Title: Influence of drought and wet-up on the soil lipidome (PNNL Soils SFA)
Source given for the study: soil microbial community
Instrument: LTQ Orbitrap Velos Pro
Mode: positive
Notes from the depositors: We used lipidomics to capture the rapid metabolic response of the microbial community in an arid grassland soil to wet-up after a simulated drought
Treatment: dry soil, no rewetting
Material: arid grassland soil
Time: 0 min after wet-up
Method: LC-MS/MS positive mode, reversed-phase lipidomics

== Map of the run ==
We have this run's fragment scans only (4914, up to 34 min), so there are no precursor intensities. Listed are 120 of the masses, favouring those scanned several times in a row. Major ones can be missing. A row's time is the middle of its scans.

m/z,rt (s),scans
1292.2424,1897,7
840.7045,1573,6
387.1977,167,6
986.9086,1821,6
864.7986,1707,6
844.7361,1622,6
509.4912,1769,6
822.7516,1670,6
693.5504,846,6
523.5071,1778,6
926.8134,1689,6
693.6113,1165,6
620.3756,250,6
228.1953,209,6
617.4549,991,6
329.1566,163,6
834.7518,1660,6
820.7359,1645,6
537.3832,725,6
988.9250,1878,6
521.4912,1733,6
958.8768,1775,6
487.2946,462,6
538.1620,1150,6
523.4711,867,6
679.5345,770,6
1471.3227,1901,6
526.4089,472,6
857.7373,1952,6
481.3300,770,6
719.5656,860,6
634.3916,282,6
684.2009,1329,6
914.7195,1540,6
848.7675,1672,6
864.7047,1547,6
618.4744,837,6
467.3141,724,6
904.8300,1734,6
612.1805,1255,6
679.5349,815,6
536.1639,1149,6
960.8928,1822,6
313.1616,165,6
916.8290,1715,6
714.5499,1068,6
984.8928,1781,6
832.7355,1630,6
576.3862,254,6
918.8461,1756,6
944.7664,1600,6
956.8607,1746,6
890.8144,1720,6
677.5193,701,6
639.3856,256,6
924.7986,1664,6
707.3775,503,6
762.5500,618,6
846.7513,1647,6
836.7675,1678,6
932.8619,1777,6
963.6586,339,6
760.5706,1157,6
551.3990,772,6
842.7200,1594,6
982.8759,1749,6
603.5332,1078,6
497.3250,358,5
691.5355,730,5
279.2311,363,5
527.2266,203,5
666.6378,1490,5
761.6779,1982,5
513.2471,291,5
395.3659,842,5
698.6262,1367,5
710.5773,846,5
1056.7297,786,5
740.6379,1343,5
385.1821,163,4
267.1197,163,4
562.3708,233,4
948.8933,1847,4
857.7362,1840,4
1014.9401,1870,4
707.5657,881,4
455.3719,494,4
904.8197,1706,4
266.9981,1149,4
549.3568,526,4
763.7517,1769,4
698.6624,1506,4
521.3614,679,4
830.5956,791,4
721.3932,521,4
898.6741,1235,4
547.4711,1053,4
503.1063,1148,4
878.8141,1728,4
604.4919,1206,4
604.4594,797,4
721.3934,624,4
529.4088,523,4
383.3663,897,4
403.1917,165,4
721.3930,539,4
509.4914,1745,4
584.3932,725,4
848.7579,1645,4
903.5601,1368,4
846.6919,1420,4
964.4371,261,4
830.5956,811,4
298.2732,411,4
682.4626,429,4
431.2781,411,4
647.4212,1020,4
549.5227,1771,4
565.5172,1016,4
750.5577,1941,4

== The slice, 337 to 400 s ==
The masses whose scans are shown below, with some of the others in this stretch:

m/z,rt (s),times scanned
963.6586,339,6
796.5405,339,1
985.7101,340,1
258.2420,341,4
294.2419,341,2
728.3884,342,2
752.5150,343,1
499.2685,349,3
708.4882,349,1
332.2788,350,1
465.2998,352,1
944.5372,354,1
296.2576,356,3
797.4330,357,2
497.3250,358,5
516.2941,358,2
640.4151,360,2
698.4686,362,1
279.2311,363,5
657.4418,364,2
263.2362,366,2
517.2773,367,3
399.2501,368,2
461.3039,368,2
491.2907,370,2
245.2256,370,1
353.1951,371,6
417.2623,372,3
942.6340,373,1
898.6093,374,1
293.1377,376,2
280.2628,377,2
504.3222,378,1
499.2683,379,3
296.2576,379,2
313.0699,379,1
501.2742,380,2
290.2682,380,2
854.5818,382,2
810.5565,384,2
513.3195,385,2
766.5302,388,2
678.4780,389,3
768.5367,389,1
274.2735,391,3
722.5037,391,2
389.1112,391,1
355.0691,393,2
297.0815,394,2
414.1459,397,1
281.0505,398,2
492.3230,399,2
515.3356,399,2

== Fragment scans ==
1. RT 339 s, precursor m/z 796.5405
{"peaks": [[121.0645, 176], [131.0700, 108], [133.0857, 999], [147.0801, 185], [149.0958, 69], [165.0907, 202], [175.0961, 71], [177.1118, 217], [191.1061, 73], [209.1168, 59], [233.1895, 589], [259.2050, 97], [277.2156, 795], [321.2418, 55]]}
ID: C40H78NO14+; most likely C40H74O14 as [M+NH4]+. No structure assigned. Estimated probability 0.92.
Peaks: 321.2418: C20H33O3+ | 277.2156: C18H29O2+ | 259.2050: C18H27O+ | 233.1895: C16H25O+ | 209.1168: C12H17O3+ | 191.1061: C12H15O2+ | 177.1118: C8H17O4+ | 175.0961: C8H15O4+ | 165.0907: C10H13O2+ | 149.0958: C10H13O+ | 147.0801: C10H11O+ | 133.0857: C6H13O3+ | 131.0700: C6H11O3+ | 121.0645: C8H9O+
Possible structures for C40H74O14 [M+NH4]+ (probability): Triton X-100.13, CC(C)(C)CC(C)(C)c1ccc(OCCOCCOCCOCCOCCOCCOCCOCCOCCOCCOCCOCCOCCO)cc1 (0.46) | CCCCCCCCc1ccc(OCCOCCOCCOCCOCCOCCOCCOCCOCCOCCOCCOCCOCCO)cc1 (0.13) | none of these (0.41)

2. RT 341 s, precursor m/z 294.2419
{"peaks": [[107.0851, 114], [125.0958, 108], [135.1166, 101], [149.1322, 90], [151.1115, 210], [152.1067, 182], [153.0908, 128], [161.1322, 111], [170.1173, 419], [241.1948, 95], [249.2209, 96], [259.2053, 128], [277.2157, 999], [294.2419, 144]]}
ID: Ion formula probably C18H32NO2+. Estimated probability 0.80.
Peaks: 294.2419: C18H32NO2+ (precursor) | 277.2157: C18H29O2+ loss of NH3 | 259.2053: C18H27O+ loss of H2O + NH3 | 249.2209: C17H29O+ loss of CH3NO | 241.1948: C18H25+ loss of 2 H2O + NH3 | 170.1173: C9H16NO2+ | 161.1322: C12H17+ | 153.0908: C9H13O2+ | 152.1067: C9H14NO+ | 151.1115: C10H15O+ | 149.1322: C11H17+ | 135.1166: C10H15+ | 125.0958: C8H13O+ | 107.0851: C8H11+

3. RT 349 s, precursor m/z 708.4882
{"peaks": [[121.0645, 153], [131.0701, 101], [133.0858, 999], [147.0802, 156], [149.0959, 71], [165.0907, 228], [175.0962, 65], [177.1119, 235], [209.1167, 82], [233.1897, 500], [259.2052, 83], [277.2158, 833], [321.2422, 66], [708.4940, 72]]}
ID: C36H70NO12+; most likely C36H66O12 as [M+NH4]+. No structure assigned. Estimated probability 0.90.
Peaks: 708.4940: C36H70NO12+ (precursor) | 321.2422: C20H33O3+ | 277.2158: C18H29O2+ | 259.2052: C18H27O+ | 233.1897: C16H25O+ | 209.1167: C12H17O3+ | 177.1119: C8H17O4+ | 175.0962: C8H15O4+ | 165.0907: C10H13O2+ | 149.0959: C10H13O+ | 147.0802: C10H11O+ | 133.0858: C6H13O3+ | 131.0701: C6H11O3+ | 121.0645: C8H9O+
Possible structures for C36H66O12 [M+NH4]+ (probability): Octoxynol-11, CC(C)(C)CC(C)(C)c1ccc(OCCOCCOCCOCCOCCOCCOCCOCCOCCOCCOCCO)cc1 (0.44) | CCCCCCCCc1ccc(OCCOCCOCCOCCOCCOCCOCCOCCOCCOCCOCCO)cc1 (0.20) | none of these (0.36)

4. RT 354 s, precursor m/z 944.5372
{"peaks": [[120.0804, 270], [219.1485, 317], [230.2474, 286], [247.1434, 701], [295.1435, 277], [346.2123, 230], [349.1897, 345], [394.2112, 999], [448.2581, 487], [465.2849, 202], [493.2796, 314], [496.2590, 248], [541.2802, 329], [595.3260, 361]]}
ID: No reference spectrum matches. Formula: undetermined. Small ions: 120.0804 C8H10N+.

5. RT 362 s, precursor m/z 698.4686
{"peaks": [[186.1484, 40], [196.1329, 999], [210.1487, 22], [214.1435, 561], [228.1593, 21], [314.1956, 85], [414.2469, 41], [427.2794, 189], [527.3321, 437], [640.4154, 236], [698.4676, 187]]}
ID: Composition C35H64N5O9+; not identified further. This ion alone may not settle the call. Estimated probability 0.92.
Peaks: 698.4676: C35H64N5O9+ (precursor) | 640.4154: C33H58N3O9+ loss of C2H6N2 | 527.3321: C27H47N2O8+ | 427.2794: C22H39N2O6+ | 414.2469: C21H36NO7+ | 214.1435: C11H20NO3+ | 196.1329: C11H18NO2+ | 186.1484: C10H20NO2+

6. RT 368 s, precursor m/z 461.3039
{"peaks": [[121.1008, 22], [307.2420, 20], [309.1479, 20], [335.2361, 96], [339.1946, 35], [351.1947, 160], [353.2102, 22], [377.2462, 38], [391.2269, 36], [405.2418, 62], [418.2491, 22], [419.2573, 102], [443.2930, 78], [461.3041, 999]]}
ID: Formula only (level 4): ion C31H41O3+; adduct uncertain.
Peaks: 461.3041: C31H41O3+ (precursor) | 443.2930: C31H39O2+ loss of H2O | 419.2573: C28H35O3+ loss of C3H6 | 418.2491: C28H34O3+• | 405.2418: C27H33O3+ loss of C4H8 | 391.2269: C26H31O3+ loss of C5H10 | 377.2462: C26H33O2+ loss of C5H8O | 353.2102: C23H29O3+ | 351.1947: C23H27O3+ | 339.1946: C22H27O3+ | 335.2361: C24H31O+ | 309.1479: C20H21O3+ | 307.2420: C23H31+ | 121.1008: C9H13+

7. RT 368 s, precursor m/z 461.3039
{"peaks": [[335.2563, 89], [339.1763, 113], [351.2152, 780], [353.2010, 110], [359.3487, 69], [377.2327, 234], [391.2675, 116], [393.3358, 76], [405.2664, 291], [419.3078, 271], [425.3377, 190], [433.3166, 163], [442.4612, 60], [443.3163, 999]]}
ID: Ion formula probably C31H41O3+. Possibly formed in the source. Much of the strong signal is not assigned to this ion.

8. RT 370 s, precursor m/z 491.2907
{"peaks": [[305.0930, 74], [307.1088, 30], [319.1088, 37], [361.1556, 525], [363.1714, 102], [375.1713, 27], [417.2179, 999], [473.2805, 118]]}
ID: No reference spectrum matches. Candidate ion formulas, none certain: C28H44O5P+ 0.63; C27H43N2O4S+ 0.10. If right, neutral C28H43O5P, [M+H]+. If C28H44O5P+: assigned product ions: 473.2805 C28H42O4P+, 417.2179 C24H34O4P+, 363.1714 C20H28O4P+, 361.1556 C20H26O4P+, 305.0930 C16H18O4P+. Losses from the precursor: H2O to 473.2805.

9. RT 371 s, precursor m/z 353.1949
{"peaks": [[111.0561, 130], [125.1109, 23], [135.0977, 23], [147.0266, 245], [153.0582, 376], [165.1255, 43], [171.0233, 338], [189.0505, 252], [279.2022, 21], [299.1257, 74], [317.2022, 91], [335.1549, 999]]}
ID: Composition C19H29O6+; not identified further. A better scan would help confirm this. Much of the strong signal is not assigned to this ion.

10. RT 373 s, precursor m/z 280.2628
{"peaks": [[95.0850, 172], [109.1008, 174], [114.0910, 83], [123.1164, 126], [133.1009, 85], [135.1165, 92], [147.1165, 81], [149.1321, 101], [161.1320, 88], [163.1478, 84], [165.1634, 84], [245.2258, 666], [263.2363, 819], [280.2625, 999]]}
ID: A weak lead: FA 18:2 amide, C18H33NO, [M+H]+. Estimated probability 0.68.
Peaks: 280.2625: C18H34NO+ (precursor) | 263.2363: C18H31O+ loss of NH3 | 245.2258: C18H29+ loss of H2O + NH3 | 165.1634: C12H21+ | 163.1478: C12H19+ | 149.1321: C11H17+ | 147.1165: C11H15+ | 135.1165: C10H15+ | 133.1009: C10H13+ | 123.1164: C9H15+ | 114.0910: C6H12NO+ | 109.1008: C8H13+ | 95.0850: C7H11+

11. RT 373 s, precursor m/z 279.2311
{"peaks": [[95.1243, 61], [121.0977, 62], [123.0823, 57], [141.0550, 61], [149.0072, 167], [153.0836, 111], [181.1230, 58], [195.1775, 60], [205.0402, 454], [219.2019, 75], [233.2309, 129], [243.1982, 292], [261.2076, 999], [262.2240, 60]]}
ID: Ion formula probably C18H31O2+. Much of the strong signal is not assigned to this ion.

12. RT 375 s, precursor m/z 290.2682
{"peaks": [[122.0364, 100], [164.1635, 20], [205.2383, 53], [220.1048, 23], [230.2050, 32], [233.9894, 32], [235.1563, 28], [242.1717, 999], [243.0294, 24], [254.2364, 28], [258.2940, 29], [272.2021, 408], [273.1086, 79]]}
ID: Ion formula probably C16H36NO3+. A better scan would help confirm this. Much of the strong signal is not assigned to this ion.

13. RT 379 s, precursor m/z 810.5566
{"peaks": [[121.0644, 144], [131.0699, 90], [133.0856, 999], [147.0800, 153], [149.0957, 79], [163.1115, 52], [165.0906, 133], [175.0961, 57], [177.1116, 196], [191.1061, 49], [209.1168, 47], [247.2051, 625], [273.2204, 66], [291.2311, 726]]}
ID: Tentatively CCCCCCCCCc1ccc(OCCOCCOCCOCCOCCOCCOCCOCCOCCOCCOCCOCCOCCO)cc1 or a related isomer (C41H76O14, [M+NH4]+). Estimated probability 0.53. Likely class: Phenol ethers.
Peaks: 291.2311: C19H31O2+ | 273.2204: C19H29O+ | 247.2051: C17H27O+ | 209.1168: C12H17O3+ | 191.1061: C12H15O2+ | 177.1116: C8H17O4+ | 175.0961: C8H15O4+ | 165.0906: C10H13O2+ | 163.1115: C11H15O+ | 149.0957: C10H13O+ | 147.0800: C10H11O+ | 133.0856: C6H13O3+ | 131.0699: C6H11O3+ | 121.0644: C8H9O+
Possible structures for C41H76O14 [M+NH4]+ (probability): CCCCCCCCCc1ccc(OCCOCCOCCOCCOCCOCCOCCOCCOCCOCCOCCOCCOCCO)cc1 (0.38) | CCC(C)CCC(CC)c1ccc(OCCOCCOCCOCCOCCOCCOCCOCCOCCOCCOCCOCCOCCO)cc1 (0.06) | CCCCCCC(C)(C)c1ccc(OCCOCCOCCOCCOCCOCCOCCOCCOCCOCCOCCOCCOCCO)cc1 (0.05) | CCCCCC(C)(CC)c1ccc(OCCOCCOCCOCCOCCOCCOCCOCCOCCOCCOCCOCCOCCO)cc1 (0.04) | none of these (0.47)

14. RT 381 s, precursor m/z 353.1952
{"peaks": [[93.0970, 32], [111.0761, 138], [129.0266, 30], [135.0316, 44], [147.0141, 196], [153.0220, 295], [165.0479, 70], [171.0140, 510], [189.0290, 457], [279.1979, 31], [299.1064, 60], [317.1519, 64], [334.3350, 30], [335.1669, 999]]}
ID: Composition C19H29O6+; not identified further. A better scan would help confirm this. Much of the strong signal is not assigned to this ion.

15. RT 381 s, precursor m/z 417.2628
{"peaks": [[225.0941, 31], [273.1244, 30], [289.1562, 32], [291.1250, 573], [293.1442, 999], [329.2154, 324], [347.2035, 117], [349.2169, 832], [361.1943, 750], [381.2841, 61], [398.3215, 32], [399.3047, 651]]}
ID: Composition C25H37O5+; not identified further. A better scan would help confirm this. Much of the strong signal is not assigned to this ion.

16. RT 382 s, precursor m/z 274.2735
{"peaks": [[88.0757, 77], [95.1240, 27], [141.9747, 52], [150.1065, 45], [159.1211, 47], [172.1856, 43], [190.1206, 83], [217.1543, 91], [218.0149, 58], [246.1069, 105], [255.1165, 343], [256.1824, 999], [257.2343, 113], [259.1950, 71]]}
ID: Ion formula probably C16H36NO2+. Much of the strong signal is not assigned to this ion.

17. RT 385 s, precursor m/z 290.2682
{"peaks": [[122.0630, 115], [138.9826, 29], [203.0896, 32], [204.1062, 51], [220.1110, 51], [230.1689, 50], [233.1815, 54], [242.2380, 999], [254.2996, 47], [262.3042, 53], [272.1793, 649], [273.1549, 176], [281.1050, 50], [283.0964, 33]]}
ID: Ion formula probably C16H36NO3+. Much of the strong signal is not assigned to this ion.

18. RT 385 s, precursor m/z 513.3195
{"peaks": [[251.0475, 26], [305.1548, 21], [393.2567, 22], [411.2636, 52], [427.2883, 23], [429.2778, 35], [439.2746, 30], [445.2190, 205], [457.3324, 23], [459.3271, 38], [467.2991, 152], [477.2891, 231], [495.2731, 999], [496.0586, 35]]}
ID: Composition C31H45O6+; not identified further. A better scan would help confirm this. Much of the strong signal is not assigned to this ion.

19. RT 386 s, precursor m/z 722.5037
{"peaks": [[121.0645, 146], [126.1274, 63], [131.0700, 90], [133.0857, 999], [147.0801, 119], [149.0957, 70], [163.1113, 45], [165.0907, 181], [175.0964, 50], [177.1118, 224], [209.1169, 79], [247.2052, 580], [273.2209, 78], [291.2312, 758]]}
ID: Composition C37H72NO12+; not identified further. Estimated probability 0.99.
Peaks: 291.2312: C19H31O2+ | 273.2209: C19H29O+ | 247.2052: C17H27O+ | 209.1169: C12H17O3+ | 177.1118: C8H17O4+ | 175.0964: C8H15O4+ | 165.0907: C10H13O2+ | 163.1113: C11H15O+ | 149.0957: C10H13O+ | 147.0801: C10H11O+ | 133.0857: C6H13O3+ | 131.0700: C6H11O3+ | 121.0645: C8H9O+

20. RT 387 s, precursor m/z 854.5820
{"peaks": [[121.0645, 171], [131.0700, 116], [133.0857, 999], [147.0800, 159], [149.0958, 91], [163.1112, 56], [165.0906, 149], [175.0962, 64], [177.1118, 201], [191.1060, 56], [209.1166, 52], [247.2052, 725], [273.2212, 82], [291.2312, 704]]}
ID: Tentatively CCCCCCCCCc1ccc(OCCOCCOCCOCCOCCOCCOCCOCCOCCOCCOCCOCCOCCOCCO)cc1 or a related isomer (C43H80O15, [M+NH4]+). Estimated probability 0.52. Likely class: Phenol ethers.
Peaks: 291.2312: C19H31O2+ | 273.2212: C19H29O+ | 247.2052: C17H27O+ | 209.1166: C12H17O3+ | 191.1060: C12H15O2+ | 177.1118: C8H17O4+ | 175.0962: C8H15O4+ | 165.0906: C10H13O2+ | 163.1112: C11H15O+ | 149.0958: C10H13O+ | 147.0800: C10H11O+ | 133.0857: C6H13O3+ | 131.0700: C6H11O3+ | 121.0645: C8H9O+
Possible structures for C43H80O15 [M+NH4]+ (probability): CCCCCCCCCc1ccc(OCCOCCOCCOCCOCCOCCOCCOCCOCCOCCOCCOCCOCCOCCO)cc1 (0.23) | CCC(C)CCC(CC)c1ccc(OCCOCCOCCOCCOCCOCCOCCOCCOCCOCCOCCOCCOCCOCCO)cc1 (0.04) | CCCCCCC(C)(C)c1ccc(OCCOCCOCCOCCOCCOCCOCCOCCOCCOCCOCCOCCOCCOCCO)cc1 (0.03) | none of these (0.70)

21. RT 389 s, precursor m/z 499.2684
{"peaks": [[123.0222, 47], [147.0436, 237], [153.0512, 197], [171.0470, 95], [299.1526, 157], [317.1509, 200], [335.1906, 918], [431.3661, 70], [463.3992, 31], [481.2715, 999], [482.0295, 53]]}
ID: Ion formula probably C29H39O7+. A better scan would help confirm this. Much of the strong signal is not assigned to this ion.

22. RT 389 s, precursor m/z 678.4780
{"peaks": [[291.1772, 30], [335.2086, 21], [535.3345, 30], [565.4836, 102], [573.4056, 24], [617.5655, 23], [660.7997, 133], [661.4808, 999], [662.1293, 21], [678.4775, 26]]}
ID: Composition C35H68NO11+; not identified further. A better scan would help confirm this.

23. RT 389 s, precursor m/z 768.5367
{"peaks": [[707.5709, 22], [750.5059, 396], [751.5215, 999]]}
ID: Ion formula probably C39H76NO13+. What was isolated is the M+2 isotope of that ion.

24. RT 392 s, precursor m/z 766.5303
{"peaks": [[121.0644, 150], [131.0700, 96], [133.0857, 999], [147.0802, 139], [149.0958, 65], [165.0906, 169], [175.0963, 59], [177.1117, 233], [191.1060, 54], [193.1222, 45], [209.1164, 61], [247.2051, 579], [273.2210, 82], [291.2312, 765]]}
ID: Tentatively CCCCCCCCCc1ccc(OCCOCCOCCOCCOCCOCCOCCOCCOCCOCCOCCOCCO)cc1 or a related isomer (C39H72O13, [M+NH4]+). Estimated probability 0.53.
Peaks: 291.2312: C19H31O2+ | 273.2210: C19H29O+ | 247.2051: C17H27O+ | 209.1164: C12H17O3+ | 193.1222: C12H17O2+ | 191.1060: C12H15O2+ | 177.1117: C8H17O4+ | 175.0963: C8H15O4+ | 165.0906: C10H13O2+ | 149.0958: C10H13O+ | 147.0802: C10H11O+ | 133.0857: C6H13O3+ | 131.0700: C6H11O3+ | 121.0644: C8H9O+
Possible structures for C39H72O13 [M+NH4]+ (probability): CCCCCCCCCc1ccc(OCCOCCOCCOCCOCCOCCOCCOCCOCCOCCOCCOCCO)cc1 (0.36) | CCC(C)CCC(CC)c1ccc(OCCOCCOCCOCCOCCOCCOCCOCCOCCOCCOCCOCCO)cc1 (0.04) | CCCCCCC(C)(C)c1ccc(OCCOCCOCCOCCOCCOCCOCCOCCOCCOCCOCCOCCO)cc1 (0.03) | none of these (0.57)

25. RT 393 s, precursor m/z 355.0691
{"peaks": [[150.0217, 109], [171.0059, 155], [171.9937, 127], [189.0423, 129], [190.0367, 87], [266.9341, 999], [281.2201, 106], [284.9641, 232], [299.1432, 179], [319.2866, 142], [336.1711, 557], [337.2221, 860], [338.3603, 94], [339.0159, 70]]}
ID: Reads as siloxane background ion. A better scan would help confirm this. Estimated probability 0.93.

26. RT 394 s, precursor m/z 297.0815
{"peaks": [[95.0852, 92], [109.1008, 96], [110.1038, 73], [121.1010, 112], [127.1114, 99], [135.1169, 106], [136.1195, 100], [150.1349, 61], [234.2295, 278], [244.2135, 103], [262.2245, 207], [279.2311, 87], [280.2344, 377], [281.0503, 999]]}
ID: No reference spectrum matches. Formula: undetermined. Small ions: 95.0852 C7H11+.

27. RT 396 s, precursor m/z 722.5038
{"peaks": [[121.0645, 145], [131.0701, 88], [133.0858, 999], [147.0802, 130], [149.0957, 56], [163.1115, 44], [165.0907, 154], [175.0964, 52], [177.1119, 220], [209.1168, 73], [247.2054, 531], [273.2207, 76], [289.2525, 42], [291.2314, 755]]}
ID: Tentatively CCCCCCCCCc1ccc(OCCOCCOCCOCCOCCOCCOCCOCCOCCOCCOCCO)cc1 or a related isomer (C37H68O12, [M+NH4]+). Estimated probability 0.53.
Peaks: 291.2314: C19H31O2+ | 289.2525: C20H33O+ | 273.2207: C19H29O+ | 247.2054: C17H27O+ | 209.1168: C12H17O3+ | 177.1119: C8H17O4+ | 175.0964: C8H15O4+ | 165.0907: C10H13O2+ | 163.1115: C11H15O+ | 149.0957: C10H13O+ | 147.0802: C10H11O+ | 133.0858: C6H13O3+ | 131.0701: C6H11O3+ | 121.0645: C8H9O+
Possible structures for C37H68O12 [M+NH4]+ (probability): CCCCCCCCCc1ccc(OCCOCCOCCOCCOCCOCCOCCOCCOCCOCCOCCO)cc1 (0.39) | CCCCCCC(C)(C)c1ccc(OCCOCCOCCOCCOCCOCCOCCOCCOCCOCCOCCO)cc1 (0.05) | CCC(C)CCC(CC)c1ccc(OCCOCCOCCOCCOCCOCCOCCOCCOCCOCCOCCO)cc1 (0.05) | CCCCCC(C)(CC)c1ccc(OCCOCCOCCOCCOCCOCCOCCOCCOCCOCCOCCO)cc1 (0.04) | none of these (0.47)

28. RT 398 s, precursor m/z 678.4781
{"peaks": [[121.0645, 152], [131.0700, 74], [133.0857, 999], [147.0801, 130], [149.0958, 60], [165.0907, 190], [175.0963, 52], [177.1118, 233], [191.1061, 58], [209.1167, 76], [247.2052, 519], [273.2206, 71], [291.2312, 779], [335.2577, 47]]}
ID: Tentatively CCCCCCCCCc1ccc(OCCOCCOCCOCCOCCOCCOCCOCCOCCOCCO)cc1 or a related isomer (C35H64O11, [M+NH4]+). Estimated probability 0.53. Likely class: Phenol ethers.
Peaks: 335.2577: C21H35O3+ | 291.2312: C19H31O2+ | 273.2206: C19H29O+ | 247.2052: C17H27O+ | 209.1167: C12H17O3+ | 191.1061: C12H15O2+ | 177.1118: C8H17O4+ | 175.0963: C8H15O4+ | 165.0907: C10H13O2+ | 149.0958: C10H13O+ | 147.0801: C10H11O+ | 133.0857: C6H13O3+ | 131.0700: C6H11O3+ | 121.0645: C8H9O+
Possible structures for C35H64O11 [M+NH4]+ (probability): CCCCCCCCCc1ccc(OCCOCCOCCOCCOCCOCCOCCOCCOCCOCCO)cc1 (0.34) | CC(C)CC(C)CC(C)c1ccc(OCCOCCOCCOCCOCCOCCOCCOCCOCCOCCO)cc1 (0.06) | CCC(C)CCC(CC)c1ccc(OCCOCCOCCOCCOCCOCCOCCOCCOCCOCCO)cc1 (0.06) | CCCCCCC(C)(C)c1ccc(OCCOCCOCCOCCOCCOCCOCCOCCOCCOCCO)cc1 (0.04) | CC(C)CCCCCCc1ccc(OCCOCCOCCOCCOCCOCCOCCOCCOCCOCCO)cc1 (0.03) | none of these (0.47)

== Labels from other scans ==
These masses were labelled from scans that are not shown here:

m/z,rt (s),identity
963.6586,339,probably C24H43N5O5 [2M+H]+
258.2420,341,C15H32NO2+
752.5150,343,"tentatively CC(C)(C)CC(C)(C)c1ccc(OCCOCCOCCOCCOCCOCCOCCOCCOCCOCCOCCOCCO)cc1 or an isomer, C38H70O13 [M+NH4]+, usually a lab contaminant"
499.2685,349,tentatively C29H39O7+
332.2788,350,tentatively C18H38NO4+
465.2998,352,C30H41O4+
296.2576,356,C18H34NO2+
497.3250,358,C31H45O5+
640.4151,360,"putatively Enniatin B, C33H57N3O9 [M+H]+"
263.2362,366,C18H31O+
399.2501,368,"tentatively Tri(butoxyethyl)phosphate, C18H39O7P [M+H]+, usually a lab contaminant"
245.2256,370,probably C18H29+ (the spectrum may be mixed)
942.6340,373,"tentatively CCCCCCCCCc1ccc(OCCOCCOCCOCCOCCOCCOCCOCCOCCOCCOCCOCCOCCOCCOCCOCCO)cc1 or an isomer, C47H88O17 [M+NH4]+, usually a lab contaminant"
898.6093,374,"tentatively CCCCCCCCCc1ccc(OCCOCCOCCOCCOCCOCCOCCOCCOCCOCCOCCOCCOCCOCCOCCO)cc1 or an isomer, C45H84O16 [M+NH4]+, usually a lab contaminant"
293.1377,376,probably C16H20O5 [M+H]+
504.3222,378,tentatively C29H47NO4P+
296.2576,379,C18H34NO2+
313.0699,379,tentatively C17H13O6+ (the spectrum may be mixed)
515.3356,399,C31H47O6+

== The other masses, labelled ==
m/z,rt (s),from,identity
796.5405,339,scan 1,probably C40H74O14 [M+NH4]+
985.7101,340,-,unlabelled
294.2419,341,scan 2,tentatively C18H32NO2+
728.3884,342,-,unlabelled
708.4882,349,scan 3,probably C36H66O12 [M+NH4]+
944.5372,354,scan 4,unlabelled
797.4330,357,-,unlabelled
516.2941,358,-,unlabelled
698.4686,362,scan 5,probably C35H64N5O9+
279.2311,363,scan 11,tentatively C18H31O2+ (the spectrum may be mixed)
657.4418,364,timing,probably [M+NH4]+ of the molecule that gives 640.4151 (putatively Enniatin B)
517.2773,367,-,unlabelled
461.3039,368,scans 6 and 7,C31H41O3+
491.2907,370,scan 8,unlabelled
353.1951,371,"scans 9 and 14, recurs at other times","probably C19H29O6+ (the spectrum may be mixed) (perhaps background, or a peak's tail)"
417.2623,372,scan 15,probably C25H37O5+ (the spectrum may be mixed)
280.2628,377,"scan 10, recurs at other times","tentatively FA 18:2 amide, C18H33NO [M+H]+ (perhaps background, or a peak's tail)"
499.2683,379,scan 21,tentatively C29H39O7+ (the spectrum may be mixed)
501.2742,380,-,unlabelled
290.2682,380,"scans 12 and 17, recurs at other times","tentatively C16H36NO3+ (the spectrum may be mixed) (perhaps background, or a peak's tail)"
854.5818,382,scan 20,"tentatively CCCCCCCCCc1ccc(OCCOCCOCCOCCOCCOCCOCCOCCOCCOCCOCCOCCOCCOCCO)cc1 or an isomer, C43H80O15 [M+NH4]+, usually a lab contaminant"
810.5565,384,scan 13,"tentatively CCCCCCCCCc1ccc(OCCOCCOCCOCCOCCOCCOCCOCCOCCOCCOCCOCCOCCO)cc1 or an isomer, C41H76O14 [M+NH4]+, usually a lab contaminant"
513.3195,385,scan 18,probably C31H45O6+ (the spectrum may be mixed)
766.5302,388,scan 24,"tentatively CCCCCCCCCc1ccc(OCCOCCOCCOCCOCCOCCOCCOCCOCCOCCOCCOCCO)cc1 or an isomer, C39H72O13 [M+NH4]+, usually a lab contaminant"
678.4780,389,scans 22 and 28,"tentatively CCCCCCCCCc1ccc(OCCOCCOCCOCCOCCOCCOCCOCCOCCOCCO)cc1 or an isomer, C35H64O11 [M+NH4]+, usually a lab contaminant"
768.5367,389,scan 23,perhaps an isotope peak of C39H76NO13+
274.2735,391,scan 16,tentatively C16H36NO2+ (the spectrum may be mixed)
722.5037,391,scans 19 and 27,"tentatively CCCCCCCCCc1ccc(OCCOCCOCCOCCOCCOCCOCCOCCOCCOCCOCCO)cc1 or an isomer, C37H68O12 [M+NH4]+, usually a lab contaminant"
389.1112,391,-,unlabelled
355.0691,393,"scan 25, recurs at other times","probably a siloxane background ion (perhaps background, or a peak's tail)"
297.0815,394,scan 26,unlabelled
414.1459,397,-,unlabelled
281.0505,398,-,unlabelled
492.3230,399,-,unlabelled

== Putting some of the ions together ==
- At 360 s, 2 masses probably come from one molecule, putatively Enniatin B (C33H57N3O9): 640.4151 [M+H]+ and 657.4418 [M+NH4]+.